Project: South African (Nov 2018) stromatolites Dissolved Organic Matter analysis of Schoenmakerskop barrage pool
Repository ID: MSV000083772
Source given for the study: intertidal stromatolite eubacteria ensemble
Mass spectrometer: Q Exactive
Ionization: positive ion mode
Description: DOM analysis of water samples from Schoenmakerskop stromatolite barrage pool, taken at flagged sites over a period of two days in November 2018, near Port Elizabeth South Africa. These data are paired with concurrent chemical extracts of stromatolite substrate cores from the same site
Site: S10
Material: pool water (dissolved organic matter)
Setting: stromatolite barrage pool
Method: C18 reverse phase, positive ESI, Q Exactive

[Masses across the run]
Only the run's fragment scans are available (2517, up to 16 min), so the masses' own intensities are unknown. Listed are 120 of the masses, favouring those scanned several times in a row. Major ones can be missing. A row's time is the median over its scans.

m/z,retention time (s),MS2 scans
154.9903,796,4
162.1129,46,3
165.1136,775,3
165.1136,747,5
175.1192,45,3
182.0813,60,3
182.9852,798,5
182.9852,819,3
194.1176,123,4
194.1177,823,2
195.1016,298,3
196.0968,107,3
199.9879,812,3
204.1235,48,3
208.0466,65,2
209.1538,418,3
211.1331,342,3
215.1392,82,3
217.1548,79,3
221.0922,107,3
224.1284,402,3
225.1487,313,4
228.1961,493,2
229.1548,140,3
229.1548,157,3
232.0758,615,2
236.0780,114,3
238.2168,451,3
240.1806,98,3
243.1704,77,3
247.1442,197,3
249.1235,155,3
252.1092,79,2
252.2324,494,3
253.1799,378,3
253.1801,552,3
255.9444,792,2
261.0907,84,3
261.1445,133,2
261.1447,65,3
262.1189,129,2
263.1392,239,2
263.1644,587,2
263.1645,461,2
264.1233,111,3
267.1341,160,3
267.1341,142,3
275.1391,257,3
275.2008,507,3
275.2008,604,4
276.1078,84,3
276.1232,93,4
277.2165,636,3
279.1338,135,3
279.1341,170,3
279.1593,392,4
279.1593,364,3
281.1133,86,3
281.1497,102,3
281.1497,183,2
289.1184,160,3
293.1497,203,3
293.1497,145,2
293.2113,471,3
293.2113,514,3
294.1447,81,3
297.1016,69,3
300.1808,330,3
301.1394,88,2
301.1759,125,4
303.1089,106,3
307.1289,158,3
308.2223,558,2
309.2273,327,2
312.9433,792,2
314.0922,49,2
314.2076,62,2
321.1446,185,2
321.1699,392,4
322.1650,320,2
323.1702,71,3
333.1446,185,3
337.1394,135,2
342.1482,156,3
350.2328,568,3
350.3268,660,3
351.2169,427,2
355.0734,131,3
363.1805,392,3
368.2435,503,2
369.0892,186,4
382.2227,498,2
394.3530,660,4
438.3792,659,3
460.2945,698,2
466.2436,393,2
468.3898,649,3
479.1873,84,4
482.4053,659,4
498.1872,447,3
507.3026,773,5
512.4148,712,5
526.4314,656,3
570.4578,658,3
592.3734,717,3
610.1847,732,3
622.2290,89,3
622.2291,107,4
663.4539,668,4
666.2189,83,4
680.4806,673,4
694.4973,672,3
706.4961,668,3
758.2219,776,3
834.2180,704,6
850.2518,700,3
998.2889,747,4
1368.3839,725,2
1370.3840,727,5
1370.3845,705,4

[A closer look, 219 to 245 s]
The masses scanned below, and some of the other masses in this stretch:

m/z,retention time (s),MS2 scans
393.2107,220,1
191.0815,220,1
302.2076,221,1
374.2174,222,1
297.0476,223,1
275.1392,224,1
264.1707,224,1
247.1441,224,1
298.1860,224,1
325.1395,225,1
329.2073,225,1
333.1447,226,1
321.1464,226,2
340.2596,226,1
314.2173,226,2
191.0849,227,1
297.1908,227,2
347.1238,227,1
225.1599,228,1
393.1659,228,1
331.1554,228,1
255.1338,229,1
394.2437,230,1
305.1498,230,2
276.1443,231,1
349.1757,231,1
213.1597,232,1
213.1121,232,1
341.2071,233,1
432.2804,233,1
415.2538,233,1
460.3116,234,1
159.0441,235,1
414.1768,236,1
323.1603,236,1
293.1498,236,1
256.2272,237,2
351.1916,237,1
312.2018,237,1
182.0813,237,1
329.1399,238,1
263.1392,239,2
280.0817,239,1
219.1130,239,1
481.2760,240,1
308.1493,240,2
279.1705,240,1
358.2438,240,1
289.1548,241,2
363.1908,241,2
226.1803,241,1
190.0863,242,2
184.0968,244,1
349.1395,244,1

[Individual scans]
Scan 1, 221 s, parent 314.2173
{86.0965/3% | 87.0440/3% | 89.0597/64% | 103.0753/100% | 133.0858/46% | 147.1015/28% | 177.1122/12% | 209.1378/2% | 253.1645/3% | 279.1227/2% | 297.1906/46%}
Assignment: Likely hexaethylene glycol monomethyl ether, COCCOCCOCCOCCOCCOCCO (C13H28O7, [M+NH4]+). Estimated probability 0.80. Likely class: Organooxygen compounds.
Chance of each structure for C13H28O7 [M+NH4]+:
hexaethylene glycol monomethyl ether, COCCOCCOCCOCCOCCOCCO, p=80%
not listed, p=20%
Peaks:
89.0597 C4H9O2+
103.0753 C5H11O2+ (*CCOCCOC)
133.0858 C6H13O3+
147.1015 C7H15O3+ (*CCOCCOCCOC)
297.1906 C13H29O7+

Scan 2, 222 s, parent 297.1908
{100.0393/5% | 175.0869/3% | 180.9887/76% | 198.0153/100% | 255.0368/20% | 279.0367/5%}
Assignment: Elutes with scan 1, and together they fit one molecule, C13H28O7, as [M+NH4]+ there and [M+H]+ here. That would make the ion C13H29O7+.

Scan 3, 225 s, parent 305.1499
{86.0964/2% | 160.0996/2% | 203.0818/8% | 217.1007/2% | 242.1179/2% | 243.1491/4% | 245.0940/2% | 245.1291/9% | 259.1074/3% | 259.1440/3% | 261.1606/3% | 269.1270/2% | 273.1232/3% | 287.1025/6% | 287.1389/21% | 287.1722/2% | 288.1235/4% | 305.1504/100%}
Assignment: Ion formula C16H21N2O4+; adduct and structure open. Estimated probability 0.97.
Peaks:
86.0964 C5H12N+
203.0818 C11H11N2O2+
242.1179 C15H16NO2+
243.1491 C15H19N2O+
245.1291 C14H17N2O2+
259.1074 C14H15N2O3+
259.1440 C15H19N2O2+
261.1606 C15H21N2O2+
273.1232 C15H17N2O3+
287.1389 C16H19N2O3+
288.1235 C16H18NO4+
305.1504 precursor

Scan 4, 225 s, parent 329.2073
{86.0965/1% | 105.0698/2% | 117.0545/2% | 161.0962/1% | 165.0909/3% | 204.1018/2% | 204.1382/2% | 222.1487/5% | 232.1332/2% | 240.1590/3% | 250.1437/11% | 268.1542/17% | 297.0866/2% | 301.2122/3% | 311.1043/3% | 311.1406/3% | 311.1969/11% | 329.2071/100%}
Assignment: Best ion formula, uncertain: C16H29N2O5+. Estimated probability 0.63.
Peaks:
86.0965 C5H12N+
105.0698 C8H9+
117.0545 C5H9O3+
161.0962 C11H13O+
165.0909 C10H13O2+
204.1382 C13H18NO+
222.1487 C13H20NO2+
232.1332 C14H18NO2+
240.1590 C13H22NO3+
250.1437 C14H20NO3+
268.1542 C14H22NO4+
301.2122 C15H29N2O4+
311.1969 C16H27N2O4+
329.2071 precursor

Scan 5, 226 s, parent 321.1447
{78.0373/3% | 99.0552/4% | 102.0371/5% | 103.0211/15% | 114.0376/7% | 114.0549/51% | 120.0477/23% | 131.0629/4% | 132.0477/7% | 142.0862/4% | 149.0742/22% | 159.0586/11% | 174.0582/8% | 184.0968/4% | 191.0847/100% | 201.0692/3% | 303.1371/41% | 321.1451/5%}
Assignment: Ion formula C16H21N2O5+; adduct and structure open. This scan alone may not settle the call. Estimated probability 0.96.
Peaks:
114.0549 C5H8NO2+
191.0847 C15H11+
321.1451 precursor

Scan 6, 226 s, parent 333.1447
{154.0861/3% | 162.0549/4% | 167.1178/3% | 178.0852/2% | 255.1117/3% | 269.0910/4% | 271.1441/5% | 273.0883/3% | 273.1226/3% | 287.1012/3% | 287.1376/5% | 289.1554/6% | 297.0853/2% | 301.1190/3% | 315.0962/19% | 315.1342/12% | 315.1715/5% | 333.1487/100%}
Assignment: Precursor loses H2O to 315.1342, CH4O to 301.1190, CO2 to 289.1554, C2H4O2 to 273.1226. Low-mass fragments fit 167.1178 C9H15N2O+, 154.0861 C8H12NO2+. Formula: undetermined. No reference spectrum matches.

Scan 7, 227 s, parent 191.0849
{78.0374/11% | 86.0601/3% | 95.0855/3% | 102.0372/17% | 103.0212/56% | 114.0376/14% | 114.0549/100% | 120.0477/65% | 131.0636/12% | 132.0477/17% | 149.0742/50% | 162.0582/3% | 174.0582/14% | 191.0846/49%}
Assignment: Ion formula C7H15N2O2S+; adduct and structure open. Estimated probability 1.00. Likely class: Carboxylic acids and derivatives.
Peaks:
78.0374 C2H8NS+
102.0372 C4H8NS+
103.0212 C4H7OS+
114.0376 C5H8NS+
114.0549 C5H8NO2+
120.0477 C4H10NOS+
131.0636 C5H11N2S+
132.0477 C5H10NOS+
149.0742 C5H13N2OS+
174.0582 C7H12NO2S+
191.0846 precursor

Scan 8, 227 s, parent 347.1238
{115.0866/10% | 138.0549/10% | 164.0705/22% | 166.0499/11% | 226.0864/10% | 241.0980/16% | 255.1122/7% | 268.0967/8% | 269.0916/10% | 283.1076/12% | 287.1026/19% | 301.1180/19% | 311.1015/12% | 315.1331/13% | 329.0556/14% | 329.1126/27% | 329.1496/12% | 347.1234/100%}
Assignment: Ion formula C17H19N2O6+; adduct and structure open. Estimated probability 0.99.
Peaks:
115.0866 C5H11N2O+
138.0549 C7H8NO2+
164.0705 C9H10NO2+
166.0499 C8H8NO3+
226.0864 C14H12NO2+
241.0980 C14H13N2O2+
255.1122 C15H15N2O2+
268.0967 C16H14NO3+
269.0916 C15H13N2O3+
283.1076 C16H15N2O3+
287.1026 C15H15N2O4+
301.1180 C16H17N2O4+
311.1015 C17H15N2O4+
329.1126 C17H17N2O5+
347.1234 precursor

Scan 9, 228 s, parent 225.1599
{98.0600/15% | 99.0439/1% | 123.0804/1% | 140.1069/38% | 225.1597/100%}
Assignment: Ion formula C12H21N2O2+; adduct and structure open. Estimated probability 0.99.
Peaks:
98.0600 C5H8NO+
140.1069 C8H14NO+
225.1597 precursor

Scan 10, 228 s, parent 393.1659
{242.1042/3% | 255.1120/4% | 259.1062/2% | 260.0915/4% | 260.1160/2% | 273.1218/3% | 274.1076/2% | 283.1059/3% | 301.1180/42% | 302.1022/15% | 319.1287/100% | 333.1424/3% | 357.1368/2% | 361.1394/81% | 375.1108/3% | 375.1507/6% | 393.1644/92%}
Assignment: Best ion formula, uncertain: C19H25N2O7+. Estimated probability 0.79.
Peaks:
260.0915 C14H14NO4+
301.1180 C16H17N2O4+
302.1022 C16H16NO5+
319.1287 C16H19N2O5+
361.1394 C18H21N2O6+
393.1644 precursor

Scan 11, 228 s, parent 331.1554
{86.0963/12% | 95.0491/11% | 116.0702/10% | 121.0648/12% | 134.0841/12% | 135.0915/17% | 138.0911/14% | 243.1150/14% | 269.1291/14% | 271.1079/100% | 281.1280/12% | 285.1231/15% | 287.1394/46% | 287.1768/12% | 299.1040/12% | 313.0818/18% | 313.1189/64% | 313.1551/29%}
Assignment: Low-mass fragments fit 138.0911 C8H12NO+, 135.0915 C8H11N2+, 121.0648 C8H9O+, 116.0702 C5H10NO2+, 95.0491 C6H7O+, 86.0963 C5H12N+. Formula: undetermined. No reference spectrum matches.

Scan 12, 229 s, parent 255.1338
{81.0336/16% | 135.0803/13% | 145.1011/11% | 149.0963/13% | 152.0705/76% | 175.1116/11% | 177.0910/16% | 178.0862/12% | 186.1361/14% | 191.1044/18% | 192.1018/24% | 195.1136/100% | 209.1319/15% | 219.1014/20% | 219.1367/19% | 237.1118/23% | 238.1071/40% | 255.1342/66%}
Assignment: Ion formula C12H19N2O4+; adduct and structure open. Estimated probability 0.99.
Chance of each structure for C12H18N2O4 [M+H]+:
NCCCNC(Cc1ccc(O)c(O)c1)C(=O)O (in silico), p=12%
not listed, p=88%
Peaks:
81.0336 C5H5O+
135.0803 C9H11O+
145.1011 C11H13+
149.0963 C10H13O+
152.0705 C8H10NO2+
177.0910 C11H13O2+
178.0862 C10H12NO2+
192.1018 C11H14NO2+
195.1136 C10H15N2O2+
238.1071 C12H16NO4+
255.1342 precursor

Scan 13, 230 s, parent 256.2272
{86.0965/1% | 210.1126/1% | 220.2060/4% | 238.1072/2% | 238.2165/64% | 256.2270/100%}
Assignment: Likely formula C15H29NO2 ([M+H]+, ion C15H30NO2+). Estimated probability 0.77.
Peaks:
220.2060 C15H26N+
238.2165 C15H28NO+
256.2270 precursor

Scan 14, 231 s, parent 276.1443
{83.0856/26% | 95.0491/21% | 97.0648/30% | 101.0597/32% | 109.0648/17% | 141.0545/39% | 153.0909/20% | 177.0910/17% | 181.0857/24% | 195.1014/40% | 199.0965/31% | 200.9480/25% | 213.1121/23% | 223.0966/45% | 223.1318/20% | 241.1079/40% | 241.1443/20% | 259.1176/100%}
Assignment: Ion formula C12H22NO6+; adduct and structure open. Estimated probability 1.00.
Peaks:
83.0856 C6H11+
95.0491 C6H7O+
97.0648 C6H9O+
101.0597 C5H9O2+
109.0648 C7H9O+
141.0545 C7H9O3+
153.0909 C9H13O2+
177.0910 C11H13O2+
181.0857 C10H13O3+
195.1014 C11H15O3+
199.0965 C10H15O4+
213.1121 C11H17O4+
223.0966 C12H15O4+
241.1079 C12H17O5+
259.1176 C12H19O6+

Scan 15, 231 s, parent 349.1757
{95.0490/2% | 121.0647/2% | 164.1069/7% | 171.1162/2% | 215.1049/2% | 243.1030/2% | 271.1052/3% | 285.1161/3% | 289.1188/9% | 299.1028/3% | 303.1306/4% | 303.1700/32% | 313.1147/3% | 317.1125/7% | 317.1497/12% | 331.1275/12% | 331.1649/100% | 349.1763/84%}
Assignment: Ion formula C18H25N2O5+; adduct and structure open. Estimated probability 0.90.
Peaks:
164.1069 C10H14NO+
289.1188 C15H17N2O4+
303.1700 C17H23N2O3+
317.1497 C17H21N2O4+
331.1649 C18H23N2O4+
349.1763 precursor

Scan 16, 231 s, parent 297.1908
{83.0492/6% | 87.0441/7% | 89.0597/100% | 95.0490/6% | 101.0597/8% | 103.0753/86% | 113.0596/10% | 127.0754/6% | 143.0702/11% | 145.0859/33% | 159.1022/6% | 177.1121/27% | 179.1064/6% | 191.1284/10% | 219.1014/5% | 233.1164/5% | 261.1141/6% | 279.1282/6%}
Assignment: Comes out with scan 1, and the two masses fit one molecule, C13H28O7, as [M+NH4]+ there and [M+H]+ here. So this ion is probably C13H29O7+.
Peaks:
83.0492 C5H7O+
87.0441 C4H7O2+
89.0597 C4H9O2+
95.0490 C6H7O+
101.0597 C5H9O2+
103.0753 C5H11O2+
113.0596 C6H9O2+
127.0754 C7H11O2+
143.0702 C7H11O3+
145.0859 C7H13O3+
159.1022 C8H15O3+
177.1121 C8H17O4+
179.1064 C11H15O2+
191.1284 C9H19O4+

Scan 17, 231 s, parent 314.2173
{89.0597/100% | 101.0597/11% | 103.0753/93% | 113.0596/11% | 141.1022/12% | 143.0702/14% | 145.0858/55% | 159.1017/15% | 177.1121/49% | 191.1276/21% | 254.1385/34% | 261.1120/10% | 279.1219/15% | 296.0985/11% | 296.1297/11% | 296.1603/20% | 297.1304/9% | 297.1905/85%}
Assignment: Likely formula C13H28O7 ([M+NH4]+, ion C13H32NO7+). Estimated probability 0.98.
Peaks:
89.0597 C4H9O2+
101.0597 C5H9O2+
103.0753 C5H11O2+
113.0596 C6H9O2+
143.0702 C7H11O3+
145.0858 C7H13O3+
159.1017 C8H15O3+
297.1905 C13H29O7+

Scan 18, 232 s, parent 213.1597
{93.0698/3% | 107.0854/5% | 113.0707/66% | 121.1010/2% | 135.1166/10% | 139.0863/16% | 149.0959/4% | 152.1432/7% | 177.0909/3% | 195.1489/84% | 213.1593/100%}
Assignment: Ion formula C11H21N2O2+; adduct and structure open. Estimated probability 1.00.
Peaks:
107.0854 C8H11+
113.0707 C5H9N2O+
135.1166 C10H15+
139.0863 C7H11N2O+
149.0959 C10H13O+
152.1432 C10H18N+
195.1489 C11H19N2O+
213.1593 precursor

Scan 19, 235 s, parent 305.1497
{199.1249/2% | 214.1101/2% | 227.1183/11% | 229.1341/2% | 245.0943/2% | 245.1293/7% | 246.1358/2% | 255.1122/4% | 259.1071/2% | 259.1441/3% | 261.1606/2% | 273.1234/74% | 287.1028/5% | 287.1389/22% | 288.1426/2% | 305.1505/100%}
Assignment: Ion formula C16H21N2O4+; adduct and structure open. Estimated probability 0.99.
Peaks:
227.1183 C14H15N2O+
245.1293 C14H17N2O2+
255.1122 C15H15N2O2+
259.1441 C15H19N2O2+
273.1234 C15H17N2O3+
287.1389 C16H19N2O3+
305.1505 precursor

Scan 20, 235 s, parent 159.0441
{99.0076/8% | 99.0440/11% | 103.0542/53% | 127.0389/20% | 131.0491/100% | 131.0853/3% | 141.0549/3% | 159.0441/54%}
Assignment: Ion formula C10H7O2+; adduct and structure open. Estimated probability 1.00.
Peaks:
103.0542 C8H7+
131.0491 C9H7O+
159.0441 precursor

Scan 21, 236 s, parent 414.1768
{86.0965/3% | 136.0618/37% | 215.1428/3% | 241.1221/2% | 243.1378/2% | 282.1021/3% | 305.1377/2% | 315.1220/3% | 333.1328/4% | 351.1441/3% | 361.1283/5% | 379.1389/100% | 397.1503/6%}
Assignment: Likely formula C19H24O9 ([M+NH4]+, ion C19H28NO9+). Estimated probability 0.96.
Peaks:
333.1328 C18H21O6+
361.1283 C19H21O7+
379.1389 C19H23O8+
397.1503 C19H25O9+

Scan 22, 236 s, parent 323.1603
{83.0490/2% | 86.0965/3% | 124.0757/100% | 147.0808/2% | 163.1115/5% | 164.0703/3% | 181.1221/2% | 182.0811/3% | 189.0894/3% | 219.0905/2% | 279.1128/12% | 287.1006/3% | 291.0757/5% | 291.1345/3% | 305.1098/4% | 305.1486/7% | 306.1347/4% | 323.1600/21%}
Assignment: Ion formula C16H23N2O5+; adduct and structure open. Estimated probability 0.97.
Peaks:
124.0757 C7H10NO+
163.1115 C11H15O+
305.1486 C16H21N2O4+
323.1600 precursor

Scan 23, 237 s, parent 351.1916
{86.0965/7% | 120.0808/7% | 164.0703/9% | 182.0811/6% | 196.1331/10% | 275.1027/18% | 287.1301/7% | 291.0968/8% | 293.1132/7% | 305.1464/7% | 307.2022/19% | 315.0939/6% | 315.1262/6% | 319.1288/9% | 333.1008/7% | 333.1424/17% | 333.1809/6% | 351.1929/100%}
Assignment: Best ion formula, uncertain: C18H27N2O5+.

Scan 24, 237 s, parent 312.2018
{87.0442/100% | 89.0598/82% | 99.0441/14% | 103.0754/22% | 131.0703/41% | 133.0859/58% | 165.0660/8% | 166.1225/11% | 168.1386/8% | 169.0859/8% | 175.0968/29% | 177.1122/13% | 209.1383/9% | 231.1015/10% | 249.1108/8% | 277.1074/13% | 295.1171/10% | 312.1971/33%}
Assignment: Likely formula C13H26O7 ([M+NH4]+, ion C13H30NO7+). Estimated probability 0.98.
Chance of each structure for C13H26O7 [M+NH4]+:
COCCOCCOCCOCCOCCC(=O)OC, p=18%
not listed, p=82%
Peaks:
87.0442 C4H7O2+
89.0598 C4H9O2+
99.0441 C5H7O2+
103.0754 C5H11O2+
131.0703 C6H11O3+
133.0859 C6H13O3+
166.1225 C10H16NO+
168.1386 C10H18NO+
169.0859 C9H13O3+
177.1122 C8H17O4+
209.1383 C9H21O5+

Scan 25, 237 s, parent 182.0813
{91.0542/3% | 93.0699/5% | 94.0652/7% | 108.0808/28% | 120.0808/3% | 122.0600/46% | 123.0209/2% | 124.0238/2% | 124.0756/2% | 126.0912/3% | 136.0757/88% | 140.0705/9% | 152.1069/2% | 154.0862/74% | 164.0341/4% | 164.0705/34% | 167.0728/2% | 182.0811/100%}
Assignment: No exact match. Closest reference: N-Benzyloxycarbonylglycine, O=C(O)CNC(=O)OCc1ccccc1 ([M+H]+ 210.0761), shifted by -27.9949 (-CO). Likely C9H11NO3, observed as [M+H]+. The scaffold is a hypothesis.
Peaks:
94.0652 C6H8N+
108.0808 C7H10N+
120.0808 C8H10N+
122.0600 C7H8NO+
124.0756 C7H10NO+
136.0757 C8H10NO+
140.0705 C7H10NO2+
154.0862 C8H12NO2+
164.0705 C9H10NO2+
182.0811 precursor

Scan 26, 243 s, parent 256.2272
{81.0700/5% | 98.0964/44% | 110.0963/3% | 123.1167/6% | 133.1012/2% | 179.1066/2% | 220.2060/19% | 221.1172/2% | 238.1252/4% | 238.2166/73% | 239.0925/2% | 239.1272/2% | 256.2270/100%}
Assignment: Likely formula C15H29NO2 ([M+H]+, ion C15H30NO2+). Estimated probability 0.89.
Peaks:
81.0700 C6H9+
98.0964 C6H12N+
123.1167 C9H15+
220.2060 C15H26N+
238.2166 C15H28NO+
256.2270 precursor

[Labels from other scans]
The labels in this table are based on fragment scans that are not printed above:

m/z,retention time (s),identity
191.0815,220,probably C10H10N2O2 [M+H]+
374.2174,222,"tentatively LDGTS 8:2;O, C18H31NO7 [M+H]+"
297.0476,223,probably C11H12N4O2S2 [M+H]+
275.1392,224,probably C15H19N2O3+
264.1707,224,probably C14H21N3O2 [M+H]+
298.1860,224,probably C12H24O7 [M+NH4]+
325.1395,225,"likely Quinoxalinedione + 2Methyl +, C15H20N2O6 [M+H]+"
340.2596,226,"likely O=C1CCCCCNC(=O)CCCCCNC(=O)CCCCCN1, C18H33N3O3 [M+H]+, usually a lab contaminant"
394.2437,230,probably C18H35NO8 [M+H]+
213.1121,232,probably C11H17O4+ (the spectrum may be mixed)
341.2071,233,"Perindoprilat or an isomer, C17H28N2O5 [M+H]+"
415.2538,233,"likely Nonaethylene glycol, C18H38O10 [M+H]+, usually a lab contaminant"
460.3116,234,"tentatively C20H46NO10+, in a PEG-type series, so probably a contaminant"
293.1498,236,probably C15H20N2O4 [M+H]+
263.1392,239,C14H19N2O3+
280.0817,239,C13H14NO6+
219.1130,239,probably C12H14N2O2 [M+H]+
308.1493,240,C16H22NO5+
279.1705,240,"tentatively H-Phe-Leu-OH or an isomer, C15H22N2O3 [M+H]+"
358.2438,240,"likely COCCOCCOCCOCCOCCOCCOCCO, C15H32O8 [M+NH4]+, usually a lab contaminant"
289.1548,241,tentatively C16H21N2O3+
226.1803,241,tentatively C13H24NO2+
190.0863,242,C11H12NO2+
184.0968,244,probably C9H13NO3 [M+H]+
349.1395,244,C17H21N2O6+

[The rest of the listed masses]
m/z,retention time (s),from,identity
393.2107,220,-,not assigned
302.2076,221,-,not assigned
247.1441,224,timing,probably [M+H-NH3]+ of the molecule that gives 264.1707 (C14H21N3O2)
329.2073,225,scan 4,tentatively C16H29N2O5+
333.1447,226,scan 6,not assigned
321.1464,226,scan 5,probably C16H21N2O5+
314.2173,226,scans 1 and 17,"likely hexaethylene glycol monomethyl ether, C13H28O7 [M+NH4]+, usually a lab contaminant"
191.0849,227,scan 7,C7H15N2O2S+
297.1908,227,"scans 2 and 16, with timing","probably [M+H]+ of the molecule that gives 314.2173 (likely hexaethylene glycol monomethyl ether), usually a lab contaminant"
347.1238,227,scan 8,C17H19N2O6+
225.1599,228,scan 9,C12H21N2O2+
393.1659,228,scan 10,tentatively C19H25N2O7+
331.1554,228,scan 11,not assigned
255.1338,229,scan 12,C12H19N2O4+
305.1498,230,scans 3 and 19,C16H21N2O4+
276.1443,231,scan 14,C12H22NO6+
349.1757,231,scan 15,C18H25N2O5+
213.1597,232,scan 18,C11H21N2O2+
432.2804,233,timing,"probably [M+NH4]+ of the molecule that gives 415.2538 (likely Nonaethylene glycol), usually a lab contaminant"
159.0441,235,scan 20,C10H7O2+
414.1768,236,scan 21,probably C19H24O9 [M+NH4]+
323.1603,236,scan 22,C16H23N2O5+
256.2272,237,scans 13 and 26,probably C15H29NO2 [M+H]+
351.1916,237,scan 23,tentatively C18H27N2O5+
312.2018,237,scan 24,probably C13H26O7 [M+NH4]+
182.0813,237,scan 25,probably C9H11NO3 [M+H]+
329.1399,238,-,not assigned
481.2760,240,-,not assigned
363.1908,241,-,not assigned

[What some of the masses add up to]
- At 224 s, 2 masses probably come from one molecule, C14H21N3O2: 264.1707 [M+H]+ and 247.1441 [M+H-NH3]+.
- At 226 s, 2 masses probably come from one molecule, likely hexaethylene glycol monomethyl ether (C13H28O7), usually a lab contaminant: 314.2173 [M+NH4]+ and 297.1908 [M+H]+.
- At 233 s, 2 masses probably come from one molecule, likely Nonaethylene glycol (C18H38O10), usually a lab contaminant: 415.2538 [M+H]+ and 432.2804 [M+NH4]+.